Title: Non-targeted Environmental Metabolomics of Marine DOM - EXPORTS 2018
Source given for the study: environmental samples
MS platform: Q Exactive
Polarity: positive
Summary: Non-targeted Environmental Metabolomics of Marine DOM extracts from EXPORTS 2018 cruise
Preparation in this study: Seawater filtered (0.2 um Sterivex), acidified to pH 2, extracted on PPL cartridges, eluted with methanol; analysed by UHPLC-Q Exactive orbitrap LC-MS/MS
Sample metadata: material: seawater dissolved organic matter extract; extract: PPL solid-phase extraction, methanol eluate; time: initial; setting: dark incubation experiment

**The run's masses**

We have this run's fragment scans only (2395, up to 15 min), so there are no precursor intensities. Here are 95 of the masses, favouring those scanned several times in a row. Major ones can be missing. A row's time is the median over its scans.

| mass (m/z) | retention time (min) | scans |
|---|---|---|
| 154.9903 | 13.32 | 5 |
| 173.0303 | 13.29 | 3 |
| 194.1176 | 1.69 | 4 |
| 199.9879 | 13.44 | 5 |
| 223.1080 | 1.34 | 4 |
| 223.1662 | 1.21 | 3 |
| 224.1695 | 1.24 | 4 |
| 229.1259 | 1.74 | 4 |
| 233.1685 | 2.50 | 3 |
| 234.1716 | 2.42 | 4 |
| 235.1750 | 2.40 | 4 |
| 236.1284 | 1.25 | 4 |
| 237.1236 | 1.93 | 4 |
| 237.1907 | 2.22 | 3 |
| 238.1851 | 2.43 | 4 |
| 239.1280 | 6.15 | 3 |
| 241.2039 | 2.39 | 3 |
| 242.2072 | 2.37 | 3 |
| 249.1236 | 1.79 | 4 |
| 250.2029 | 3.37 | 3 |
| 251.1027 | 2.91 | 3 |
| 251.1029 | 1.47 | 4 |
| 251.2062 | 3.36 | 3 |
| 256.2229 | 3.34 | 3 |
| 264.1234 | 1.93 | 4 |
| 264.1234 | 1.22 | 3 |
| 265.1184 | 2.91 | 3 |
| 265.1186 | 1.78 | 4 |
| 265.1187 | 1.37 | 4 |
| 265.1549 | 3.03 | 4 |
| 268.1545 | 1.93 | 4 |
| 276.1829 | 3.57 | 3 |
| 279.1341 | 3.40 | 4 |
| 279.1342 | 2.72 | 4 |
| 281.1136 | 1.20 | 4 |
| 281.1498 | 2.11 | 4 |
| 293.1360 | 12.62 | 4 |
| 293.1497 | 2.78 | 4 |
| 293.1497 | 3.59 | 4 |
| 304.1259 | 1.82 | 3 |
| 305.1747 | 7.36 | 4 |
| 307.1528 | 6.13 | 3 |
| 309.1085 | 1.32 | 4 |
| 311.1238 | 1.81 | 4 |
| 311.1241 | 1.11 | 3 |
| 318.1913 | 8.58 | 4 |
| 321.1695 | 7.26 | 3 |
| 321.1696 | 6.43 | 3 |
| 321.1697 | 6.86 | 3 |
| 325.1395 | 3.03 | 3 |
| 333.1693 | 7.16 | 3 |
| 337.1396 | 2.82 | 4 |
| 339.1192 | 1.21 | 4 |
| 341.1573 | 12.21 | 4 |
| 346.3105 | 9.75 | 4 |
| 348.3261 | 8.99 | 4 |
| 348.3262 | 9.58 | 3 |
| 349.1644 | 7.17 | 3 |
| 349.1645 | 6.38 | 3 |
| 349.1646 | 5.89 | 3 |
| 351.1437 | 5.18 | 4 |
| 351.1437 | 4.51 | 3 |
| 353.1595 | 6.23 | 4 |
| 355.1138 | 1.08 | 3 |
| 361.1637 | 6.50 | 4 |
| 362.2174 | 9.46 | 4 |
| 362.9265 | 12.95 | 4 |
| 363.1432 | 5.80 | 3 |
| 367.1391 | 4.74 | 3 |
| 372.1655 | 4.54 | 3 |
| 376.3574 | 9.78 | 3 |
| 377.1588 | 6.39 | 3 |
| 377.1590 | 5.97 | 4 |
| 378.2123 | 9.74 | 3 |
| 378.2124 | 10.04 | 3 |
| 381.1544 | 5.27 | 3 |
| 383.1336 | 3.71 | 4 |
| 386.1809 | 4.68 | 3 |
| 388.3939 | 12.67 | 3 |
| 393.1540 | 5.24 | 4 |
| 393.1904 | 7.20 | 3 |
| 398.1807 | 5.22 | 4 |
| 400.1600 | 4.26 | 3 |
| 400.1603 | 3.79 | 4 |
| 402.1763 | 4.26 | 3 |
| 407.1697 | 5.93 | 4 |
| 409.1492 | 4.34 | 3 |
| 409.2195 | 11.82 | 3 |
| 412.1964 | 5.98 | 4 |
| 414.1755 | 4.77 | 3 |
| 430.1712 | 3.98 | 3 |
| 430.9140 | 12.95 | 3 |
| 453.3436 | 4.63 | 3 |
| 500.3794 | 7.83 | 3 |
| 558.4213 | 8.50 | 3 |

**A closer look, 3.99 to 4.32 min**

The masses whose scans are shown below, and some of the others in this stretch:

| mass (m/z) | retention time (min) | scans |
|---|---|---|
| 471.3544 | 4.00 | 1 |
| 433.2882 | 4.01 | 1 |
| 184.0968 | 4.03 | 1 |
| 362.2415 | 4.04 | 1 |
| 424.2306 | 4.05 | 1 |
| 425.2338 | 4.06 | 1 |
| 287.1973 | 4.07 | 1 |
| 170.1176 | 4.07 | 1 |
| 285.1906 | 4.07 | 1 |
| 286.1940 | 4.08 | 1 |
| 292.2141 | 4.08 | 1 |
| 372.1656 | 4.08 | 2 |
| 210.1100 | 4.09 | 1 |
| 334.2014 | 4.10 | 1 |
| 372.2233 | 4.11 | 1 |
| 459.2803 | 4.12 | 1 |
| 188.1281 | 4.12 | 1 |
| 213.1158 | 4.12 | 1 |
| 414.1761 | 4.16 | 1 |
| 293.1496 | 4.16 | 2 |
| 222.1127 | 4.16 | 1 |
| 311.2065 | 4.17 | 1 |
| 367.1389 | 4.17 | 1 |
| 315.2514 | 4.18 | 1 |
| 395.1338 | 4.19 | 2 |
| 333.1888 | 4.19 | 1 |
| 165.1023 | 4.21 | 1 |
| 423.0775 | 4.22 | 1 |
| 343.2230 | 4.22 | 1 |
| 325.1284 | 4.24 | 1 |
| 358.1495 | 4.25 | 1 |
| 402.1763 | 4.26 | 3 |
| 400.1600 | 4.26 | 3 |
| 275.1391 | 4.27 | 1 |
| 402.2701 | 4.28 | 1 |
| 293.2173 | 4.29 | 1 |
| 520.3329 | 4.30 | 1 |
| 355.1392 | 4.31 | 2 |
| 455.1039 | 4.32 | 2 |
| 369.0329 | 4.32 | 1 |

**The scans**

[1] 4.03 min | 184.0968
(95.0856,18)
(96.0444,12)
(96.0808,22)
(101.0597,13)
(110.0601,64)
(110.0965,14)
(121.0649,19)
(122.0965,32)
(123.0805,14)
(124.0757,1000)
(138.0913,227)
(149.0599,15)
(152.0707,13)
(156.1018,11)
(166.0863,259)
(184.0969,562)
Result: C9H14NO3+; most likely C9H13NO3 as [M+H]+. No structure assigned. Confidence 0.91.
Fragment ions: 110.0601: C6H8NO+ loss of C3H6O2; 124.0757: C7H10NO+ loss of C2H4O2; 138.0913: C8H12NO+ loss of CH2O2; 166.0863: C9H12NO2+ loss of H2O; 184.0969: C9H14NO3+ precursor
Structure candidates for C9H13NO3 [M+H]+, most likely first: 0.07 CC1(C)OC(=O)C2C(=O)NCCC21; 0.04 O=C(O)CC12CCCN1C(=O)CC2 (in silico); 0.89 none of these

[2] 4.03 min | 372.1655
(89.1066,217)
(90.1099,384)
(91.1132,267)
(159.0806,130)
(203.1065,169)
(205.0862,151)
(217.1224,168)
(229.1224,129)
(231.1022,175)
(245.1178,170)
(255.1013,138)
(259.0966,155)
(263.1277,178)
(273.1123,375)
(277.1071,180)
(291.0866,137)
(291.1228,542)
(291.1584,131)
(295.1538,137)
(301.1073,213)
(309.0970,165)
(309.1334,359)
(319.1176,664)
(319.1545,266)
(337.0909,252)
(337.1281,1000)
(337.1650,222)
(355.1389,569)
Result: C17H26NO8+; most likely C17H22O8 as [M+NH4]+. No structure assigned. Confidence 0.91.
Fragment ions: 159.0806: C11H11O+; 203.1065: C13H15O2+ loss of C4H11NO6; 205.0862: C12H13O3+ loss of C5H13NO5; 217.1224: C14H17O2+ loss of C3H9NO6; 229.1224: C15H17O2+; 231.1022: C14H15O3+; 245.1178: C15H17O3+; 255.1013: C16H15O3+; 259.0966: C15H15O4+; 263.1277: C15H19O4+ loss of C2H7NO4; 273.1123: C16H17O4+; 277.1071: C15H17O5+; 291.0866: C15H15O6+; 291.1228: C16H19O5+; 295.1538: C16H23O5+ loss of CH3NO3; 301.1073: C17H17O5+; 309.0970: C15H17O7+; 309.1334: C16H21O6+ loss of CH5NO2; 319.1176: C17H19O6+ loss of 2 H2O + NH3; 337.1281: C17H21O7+ loss of H2O + NH3; 355.1389: C17H23O8+ loss of NH3

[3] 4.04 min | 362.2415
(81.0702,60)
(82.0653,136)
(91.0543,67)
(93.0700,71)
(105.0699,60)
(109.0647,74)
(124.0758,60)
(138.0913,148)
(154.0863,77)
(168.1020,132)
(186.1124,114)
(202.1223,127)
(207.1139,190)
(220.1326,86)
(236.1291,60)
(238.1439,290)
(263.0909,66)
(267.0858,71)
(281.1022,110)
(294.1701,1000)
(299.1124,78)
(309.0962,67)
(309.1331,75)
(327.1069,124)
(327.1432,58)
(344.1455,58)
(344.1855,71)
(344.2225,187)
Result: Small ions: 168.1020 C9H14NO2+, 154.0863 C8H12NO2+, 138.0913 C8H12NO+, 124.0758 C7H10NO+, 109.0647 C7H9O+, 105.0699 C8H9+, 93.0700 C7H9+, 91.0543 C7H7+, 82.0653 C5H8N+, 81.0702 C6H9+. Formula: undetermined. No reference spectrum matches.

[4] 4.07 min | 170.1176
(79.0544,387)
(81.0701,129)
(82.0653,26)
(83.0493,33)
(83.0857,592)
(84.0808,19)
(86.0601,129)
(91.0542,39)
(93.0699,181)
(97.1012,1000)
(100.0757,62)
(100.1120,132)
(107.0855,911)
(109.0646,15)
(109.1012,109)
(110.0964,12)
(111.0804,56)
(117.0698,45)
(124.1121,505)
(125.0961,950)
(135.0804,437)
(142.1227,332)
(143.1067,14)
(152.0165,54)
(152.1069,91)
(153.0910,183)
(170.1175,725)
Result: The ion is C9H16NO2+. Confidence 1.00.
Fragment ions: 79.0544: C6H7+ loss of C3H9NO2; 81.0701: C6H9+ loss of C3H7NO2; 83.0857: C6H11+ loss of C3H5NO2; 86.0601: C4H8NO+ loss of C5H8O; 93.0699: C7H9+ loss of C2H7NO2; 97.1012: C7H13+ loss of C2H3NO2; 100.0757: C5H10NO+ loss of C4H6O; 100.1120: C6H14N+ loss of C3H2O2; 107.0855: C8H11+ loss of CH5NO2; 109.1012: C8H13+ loss of CH3NO2; 111.0804: C7H11O+ loss of C2H5NO; 117.0698: C9H9+ loss of 2 H2O + NH3; 124.1121: C8H14N+ loss of CH2O2; 125.0961: C8H13O+ loss of CH3NO; 135.0804: C9H11O+ loss of H2O + NH3; 142.1227: C8H16NO+ loss of CO; 152.1069: C9H14NO+ loss of H2O; 153.0910: C9H13O2+ loss of NH3; 170.1175: C9H16NO2+ precursor

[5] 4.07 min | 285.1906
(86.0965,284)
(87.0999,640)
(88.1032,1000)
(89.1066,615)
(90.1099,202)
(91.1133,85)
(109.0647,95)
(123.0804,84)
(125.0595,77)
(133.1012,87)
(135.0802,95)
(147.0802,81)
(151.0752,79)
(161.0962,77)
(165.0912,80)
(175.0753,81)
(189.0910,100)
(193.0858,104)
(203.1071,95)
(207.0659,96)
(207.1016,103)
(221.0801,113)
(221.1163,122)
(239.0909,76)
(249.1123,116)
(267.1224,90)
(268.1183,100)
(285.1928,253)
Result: Small ions: 86.0965 C5H12N+. Possible markers: 86.0965 (leucine or isoleucine immonium). Formula: undetermined. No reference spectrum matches.

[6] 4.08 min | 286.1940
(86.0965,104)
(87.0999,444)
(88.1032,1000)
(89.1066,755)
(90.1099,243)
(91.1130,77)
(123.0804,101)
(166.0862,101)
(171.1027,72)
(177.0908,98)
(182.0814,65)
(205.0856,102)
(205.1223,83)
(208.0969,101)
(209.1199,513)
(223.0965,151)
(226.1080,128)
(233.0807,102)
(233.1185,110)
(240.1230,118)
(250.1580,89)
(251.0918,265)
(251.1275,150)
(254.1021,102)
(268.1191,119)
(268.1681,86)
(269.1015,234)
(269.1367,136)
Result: Small ions: 86.0965 C5H12N+. Formula: undetermined. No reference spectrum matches.

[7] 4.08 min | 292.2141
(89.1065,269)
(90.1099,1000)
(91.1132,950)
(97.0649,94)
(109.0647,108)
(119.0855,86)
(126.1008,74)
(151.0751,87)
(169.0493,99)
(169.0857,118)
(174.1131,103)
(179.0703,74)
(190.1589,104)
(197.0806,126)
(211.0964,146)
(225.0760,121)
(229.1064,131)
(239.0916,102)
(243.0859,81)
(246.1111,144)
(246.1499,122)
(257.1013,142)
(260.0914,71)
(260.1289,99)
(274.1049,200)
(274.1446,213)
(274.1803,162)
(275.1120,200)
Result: Small ions: 174.1131 C8H16NO3+. Formula: undetermined. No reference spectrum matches.

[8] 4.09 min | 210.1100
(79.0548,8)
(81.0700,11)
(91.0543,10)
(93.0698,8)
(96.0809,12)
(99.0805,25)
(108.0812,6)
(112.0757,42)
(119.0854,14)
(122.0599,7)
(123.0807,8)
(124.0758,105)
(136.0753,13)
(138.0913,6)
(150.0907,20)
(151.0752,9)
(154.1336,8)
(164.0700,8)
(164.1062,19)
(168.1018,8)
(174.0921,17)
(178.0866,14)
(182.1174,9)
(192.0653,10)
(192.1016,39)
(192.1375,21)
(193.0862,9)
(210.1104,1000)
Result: Ion formula probably C9H17NNaO3+. Confidence 0.52.
Fragment ions: 79.0548: C6H7+; 81.0700: C6H9+ loss of C3H8NNaO3; 91.0543: C7H7+; 93.0698: C7H9+; 96.0809: C6H10N+ loss of C3H7NaO3; 99.0805: C6H11O+ loss of C3H6NNaO2; 108.0812: C7H10N+; 112.0757: C6H10NO+ loss of C3H7NaO2; 119.0854: C9H11+; 122.0599: C7H8NO+; 124.0758: C7H10NO+; 136.0753: C8H10NO+; 138.0913: C8H12NO+; 150.0907: C9H12NO+; 151.0752: C9H11O2+; 168.1018: C9H14NO2+; 210.1104: C9H17NNaO3+ precursor

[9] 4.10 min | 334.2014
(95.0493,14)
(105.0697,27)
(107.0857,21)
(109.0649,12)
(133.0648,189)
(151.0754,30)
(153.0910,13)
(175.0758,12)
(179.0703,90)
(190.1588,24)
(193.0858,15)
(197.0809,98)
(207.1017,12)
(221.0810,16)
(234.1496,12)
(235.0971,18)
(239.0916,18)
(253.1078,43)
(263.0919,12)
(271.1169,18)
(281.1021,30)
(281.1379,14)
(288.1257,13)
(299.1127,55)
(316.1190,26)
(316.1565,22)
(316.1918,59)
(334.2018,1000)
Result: The ion is C19H28NO4+. Confidence 1.00.
Fragment ions: 95.0493: C6H7O+; 105.0697: C8H9+; 107.0857: C8H11+; 109.0649: C7H9O+; 133.0648: C9H9O+; 151.0754: C9H11O2+ loss of C10H17NO2; 153.0910: C9H13O2+ loss of C10H15NO2; 175.0758: C11H11O2+ loss of C8H17NO2; 179.0703: C10H11O3+ loss of C9H17NO; 190.1588: C13H20N+ loss of C6H8O4; 193.0858: C11H13O3+ loss of C8H15NO; 197.0809: C10H13O4+ loss of C9H15N; 207.1017: C12H15O3+ loss of C7H13NO; 221.0810: C12H13O4+ loss of C7H15N; 234.1496: C14H20NO2+ loss of C5H8O2; 235.0971: C13H15O4+ loss of C6H13N; 316.1918: C19H26NO3+ loss of H2O; 334.2018: C19H28NO4+ precursor

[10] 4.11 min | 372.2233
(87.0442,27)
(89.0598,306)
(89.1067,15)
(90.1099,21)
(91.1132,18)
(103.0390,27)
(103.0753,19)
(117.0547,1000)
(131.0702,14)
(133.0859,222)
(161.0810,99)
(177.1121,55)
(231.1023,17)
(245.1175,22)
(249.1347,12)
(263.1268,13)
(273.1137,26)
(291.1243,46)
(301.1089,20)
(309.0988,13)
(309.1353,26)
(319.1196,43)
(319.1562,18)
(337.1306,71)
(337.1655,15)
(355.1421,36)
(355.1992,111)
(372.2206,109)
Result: Tentatively COC(=O)COCCOCCOCCOCCOCCOCCO or a related isomer (C15H30O9, [M+NH4]+). Confidence 0.52. Class: Carboxylic acids and derivatives.
Fragment ions: 89.0598: C4H9O2+; 117.0547: C5H9O3+; 133.0859: C6H13O3+; 161.0810: C7H13O4+; 177.1121: C8H17O4+ loss of C7H17NO5; 372.2206: C15H34NO9+ precursor
Structure candidates for C15H30O9 [M+NH4]+, most likely first: 0.17 COC(=O)COCCOCCOCCOCCOCCOCCO; 0.04 O=C(O)CCOCCOCCOCCOCCOCCOCCO; 0.79 none of these

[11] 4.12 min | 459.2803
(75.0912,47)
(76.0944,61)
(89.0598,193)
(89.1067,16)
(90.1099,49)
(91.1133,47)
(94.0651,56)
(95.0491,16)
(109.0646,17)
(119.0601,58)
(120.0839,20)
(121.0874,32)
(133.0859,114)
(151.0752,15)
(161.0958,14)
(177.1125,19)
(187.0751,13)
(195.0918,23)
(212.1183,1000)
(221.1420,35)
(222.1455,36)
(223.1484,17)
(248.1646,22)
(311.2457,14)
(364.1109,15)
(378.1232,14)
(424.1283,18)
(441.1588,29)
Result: Ion formula probably C20H43O11+. May be an in-source fragment.

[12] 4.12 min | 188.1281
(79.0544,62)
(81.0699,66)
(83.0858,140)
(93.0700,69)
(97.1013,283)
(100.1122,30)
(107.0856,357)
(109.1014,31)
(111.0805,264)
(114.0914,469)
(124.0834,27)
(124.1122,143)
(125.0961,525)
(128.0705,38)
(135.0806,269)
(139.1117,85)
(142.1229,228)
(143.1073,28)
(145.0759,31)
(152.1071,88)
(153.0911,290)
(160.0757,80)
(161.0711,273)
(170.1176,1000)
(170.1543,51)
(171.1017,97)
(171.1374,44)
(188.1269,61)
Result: [M+H]+ of C9H17NO3; best candidate, uncertain: 9-amino-9-oxononanoic acid, NC(=O)CCCCCCCC(=O)O. Confidence 0.51. Class: Fatty Acyls.
Fragment ions: 79.0544: C6H7+; 81.0699: C6H9+ loss of C3H9NO3; 83.0858: C6H11+ loss of C3H7NO3; 93.0700: C7H9+; 97.1013: C7H13+ loss of C2H5NO3; 107.0856: C8H11+; 111.0805: C7H11O+ loss of C2H7NO2; 114.0914: C6H12NO+ loss of C3H6O2; 124.1122: C8H14N+ loss of CH2O2 + H2O; 125.0961: C8H13O+ loss of CH5NO2; 135.0806: C9H11O+ loss of 2 H2O + NH3; 142.1229: C8H16NO+ loss of CH2O2; 152.1071: C9H14NO+ loss of 2 H2O; 153.0911: C9H13O2+ loss of H2O + NH3; 170.1176: C9H16NO2+ loss of H2O; 171.1017: C9H15O3+ loss of NH3; 188.1269: C9H18NO3+ precursor
Structure candidates for C9H17NO3 [M+H]+, most likely first: 0.51 9-amino-9-oxononanoic acid, NC(=O)CCCCCCCC(=O)O; 0.07 8-amino-7-oxononanoic acid, CC(N)C(=O)CCCCCC(=O)O; 0.05 8-amino-2-methyl-8-oxooctanoic acid, CC(CCCCCC(N)=O)C(=O)O; 0.37 none of these

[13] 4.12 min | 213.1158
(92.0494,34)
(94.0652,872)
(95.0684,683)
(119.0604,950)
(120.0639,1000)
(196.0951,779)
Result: Small ions: 94.0652 C6H8N+. Formula: undetermined. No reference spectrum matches.

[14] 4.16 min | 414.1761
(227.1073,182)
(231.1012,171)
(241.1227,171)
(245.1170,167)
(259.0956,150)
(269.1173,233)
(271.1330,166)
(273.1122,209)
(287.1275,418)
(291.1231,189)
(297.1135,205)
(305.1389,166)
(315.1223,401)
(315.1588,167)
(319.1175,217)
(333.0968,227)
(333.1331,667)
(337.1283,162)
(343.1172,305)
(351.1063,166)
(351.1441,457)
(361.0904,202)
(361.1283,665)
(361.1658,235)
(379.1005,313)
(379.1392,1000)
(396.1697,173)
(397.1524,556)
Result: C19H28NO9+; most likely C19H24O9 as [M+NH4]+. No structure assigned. Confidence 0.96.
Fragment ions: 227.1073: C15H15O2+; 231.1012: C14H15O3+ loss of C5H13NO6; 241.1227: C16H17O2+; 245.1170: C15H17O3+ loss of C4H11NO6; 269.1173: C17H17O3+; 271.1330: C17H19O3+; 273.1122: C16H17O4+; 287.1275: C17H19O4+; 291.1231: C16H19O5+ loss of C3H9NO4; 305.1389: C17H21O5+ loss of C2H7NO4; 315.1223: C18H19O5+; 319.1175: C17H19O6+; 333.0968: C17H17O7+; 333.1331: C18H21O6+; 337.1283: C17H21O7+ loss of C2H7NO2; 343.1172: C19H19O6+; 351.1441: C18H23O7+ loss of CH5NO2; 361.1283: C19H21O7+ loss of 2 H2O + NH3; 379.1392: C19H23O8+ loss of H2O + NH3

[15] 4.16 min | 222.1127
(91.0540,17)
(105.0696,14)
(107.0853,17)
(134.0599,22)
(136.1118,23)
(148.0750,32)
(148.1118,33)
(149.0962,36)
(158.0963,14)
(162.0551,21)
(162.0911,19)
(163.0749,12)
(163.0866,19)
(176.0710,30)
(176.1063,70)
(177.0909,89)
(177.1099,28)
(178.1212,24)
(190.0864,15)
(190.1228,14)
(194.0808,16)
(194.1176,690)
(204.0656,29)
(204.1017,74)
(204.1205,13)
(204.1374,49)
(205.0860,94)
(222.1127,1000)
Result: The ion is C12H16NO3+. Confidence 1.00.
Fragment ions: 148.0750: C9H10NO+ loss of C3H6O2; 148.1118: C10H14N+ loss of C2H2O3; 149.0962: C10H13O+ loss of C2H3NO2; 176.0710: C10H10NO2+ loss of C2H6O; 176.1063: C11H14NO+ loss of CH2O2; 177.0909: C11H13O2+ loss of CH3NO; 194.1176: C11H16NO2+ loss of CO; 204.1017: C12H14NO2+ loss of H2O; 205.0860: C12H13O3+ loss of NH3; 222.1127: C12H16NO3+ precursor

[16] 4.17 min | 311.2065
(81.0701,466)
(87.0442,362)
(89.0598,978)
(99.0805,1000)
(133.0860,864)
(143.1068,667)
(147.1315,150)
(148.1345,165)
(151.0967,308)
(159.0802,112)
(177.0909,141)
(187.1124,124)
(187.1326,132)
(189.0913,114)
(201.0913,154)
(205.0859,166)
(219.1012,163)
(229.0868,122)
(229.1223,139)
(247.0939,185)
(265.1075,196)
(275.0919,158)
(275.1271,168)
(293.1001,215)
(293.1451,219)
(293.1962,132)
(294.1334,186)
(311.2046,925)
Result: Precursor loses H2O to 293.1962. Small ions: 151.0967 C6H15O4+, 133.0860 C6H13O3+, 99.0805 C6H11O+, 89.0598 C4H9O2+, 87.0442 C4H7O2+, 81.0701 C6H9+. Possible markers: 133.0860 (polyethylene glycol unit), 89.0598 (polyethylene glycol unit). Formula: undetermined. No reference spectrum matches.

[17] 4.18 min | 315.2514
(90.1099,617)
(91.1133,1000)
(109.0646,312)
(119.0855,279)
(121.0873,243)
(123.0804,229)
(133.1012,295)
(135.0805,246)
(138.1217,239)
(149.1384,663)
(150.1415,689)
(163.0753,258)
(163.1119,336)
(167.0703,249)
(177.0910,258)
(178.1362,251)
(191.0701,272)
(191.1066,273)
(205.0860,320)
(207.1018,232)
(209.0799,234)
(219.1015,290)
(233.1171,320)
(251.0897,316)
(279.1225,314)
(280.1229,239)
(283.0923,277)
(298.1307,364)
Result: Small ions: 109.0646 C7H9O+. Formula: undetermined. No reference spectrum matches.

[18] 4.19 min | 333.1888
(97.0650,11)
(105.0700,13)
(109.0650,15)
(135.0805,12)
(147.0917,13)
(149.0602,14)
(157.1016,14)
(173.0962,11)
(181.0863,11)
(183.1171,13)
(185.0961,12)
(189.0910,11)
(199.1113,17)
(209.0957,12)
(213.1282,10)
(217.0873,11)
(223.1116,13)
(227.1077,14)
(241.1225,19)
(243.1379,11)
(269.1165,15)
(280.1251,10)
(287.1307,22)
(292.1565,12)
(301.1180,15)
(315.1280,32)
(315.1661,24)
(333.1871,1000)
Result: The ion is C14H30NaO7+. This ion alone may not settle the call.

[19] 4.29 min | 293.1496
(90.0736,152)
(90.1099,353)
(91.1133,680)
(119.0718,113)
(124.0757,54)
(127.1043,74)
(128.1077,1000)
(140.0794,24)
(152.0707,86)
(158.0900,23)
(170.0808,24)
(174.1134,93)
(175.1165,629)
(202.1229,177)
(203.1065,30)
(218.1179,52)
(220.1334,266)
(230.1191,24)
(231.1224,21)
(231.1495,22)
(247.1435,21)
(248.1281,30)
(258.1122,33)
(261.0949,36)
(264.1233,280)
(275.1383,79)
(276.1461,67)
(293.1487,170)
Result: The ion is C15H21N2O4+. This scan alone may not settle the call.

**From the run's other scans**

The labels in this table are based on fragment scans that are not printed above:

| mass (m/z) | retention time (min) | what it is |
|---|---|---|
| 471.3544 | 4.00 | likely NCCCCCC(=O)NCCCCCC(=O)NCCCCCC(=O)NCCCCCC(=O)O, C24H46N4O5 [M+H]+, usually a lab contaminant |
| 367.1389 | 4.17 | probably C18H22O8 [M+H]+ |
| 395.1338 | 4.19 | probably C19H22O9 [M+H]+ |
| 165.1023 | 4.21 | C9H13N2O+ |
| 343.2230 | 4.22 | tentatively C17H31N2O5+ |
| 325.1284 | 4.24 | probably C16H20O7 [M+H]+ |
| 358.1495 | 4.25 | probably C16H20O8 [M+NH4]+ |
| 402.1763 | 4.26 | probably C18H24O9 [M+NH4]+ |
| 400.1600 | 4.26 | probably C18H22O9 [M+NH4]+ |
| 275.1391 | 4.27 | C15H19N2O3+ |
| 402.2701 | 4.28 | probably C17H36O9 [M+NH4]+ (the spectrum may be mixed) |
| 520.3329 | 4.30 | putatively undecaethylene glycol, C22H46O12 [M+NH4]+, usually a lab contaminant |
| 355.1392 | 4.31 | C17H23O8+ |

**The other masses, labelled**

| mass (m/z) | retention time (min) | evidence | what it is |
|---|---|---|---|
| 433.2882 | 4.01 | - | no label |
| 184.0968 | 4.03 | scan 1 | probably C9H13NO3 [M+H]+ |
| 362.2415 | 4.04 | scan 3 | no label |
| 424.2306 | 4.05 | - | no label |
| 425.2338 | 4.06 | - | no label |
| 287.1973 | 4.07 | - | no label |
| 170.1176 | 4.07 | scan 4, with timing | probably [M+H-H2O]+ of the molecule that gives 188.1281 (tentatively 9-amino-9-oxononanoic acid) |
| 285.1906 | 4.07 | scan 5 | no label |
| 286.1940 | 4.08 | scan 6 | no label |
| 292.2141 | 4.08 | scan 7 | no label |
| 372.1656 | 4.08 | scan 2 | probably C17H22O8 [M+NH4]+ |
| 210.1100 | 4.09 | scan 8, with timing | probably [M+Na]+ of the molecule that gives 188.1281 (tentatively 9-amino-9-oxononanoic acid) |
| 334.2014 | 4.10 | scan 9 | C19H28NO4+ |
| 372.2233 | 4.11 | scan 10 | tentatively COC(=O)COCCOCCOCCOCCOCCOCCO or an isomer, C15H30O9 [M+NH4]+, usually a lab contaminant |
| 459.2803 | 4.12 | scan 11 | tentatively C20H43O11+, in a PEG-type series, so probably a contaminant |
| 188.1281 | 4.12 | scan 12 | tentatively 9-amino-9-oxononanoic acid, C9H17NO3 [M+H]+ |
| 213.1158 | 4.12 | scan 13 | no label |
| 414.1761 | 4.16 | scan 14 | probably C19H24O9 [M+NH4]+ |
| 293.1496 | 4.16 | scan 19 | probably C15H21N2O4+ |
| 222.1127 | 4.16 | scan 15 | C12H16NO3+ |
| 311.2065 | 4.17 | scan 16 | no label |
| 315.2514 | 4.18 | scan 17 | no label |
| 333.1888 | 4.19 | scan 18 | probably C14H30NaO7+ |
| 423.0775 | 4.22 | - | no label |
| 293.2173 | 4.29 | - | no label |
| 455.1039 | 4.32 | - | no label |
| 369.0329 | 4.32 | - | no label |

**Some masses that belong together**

- At 4.12 min, 3 masses probably come from one molecule, tentatively 9-amino-9-oxononanoic acid (C9H17NO3): 188.1281 [M+H]+, 210.1100 [M+Na]+ and 170.1176 [M+H-H2O]+.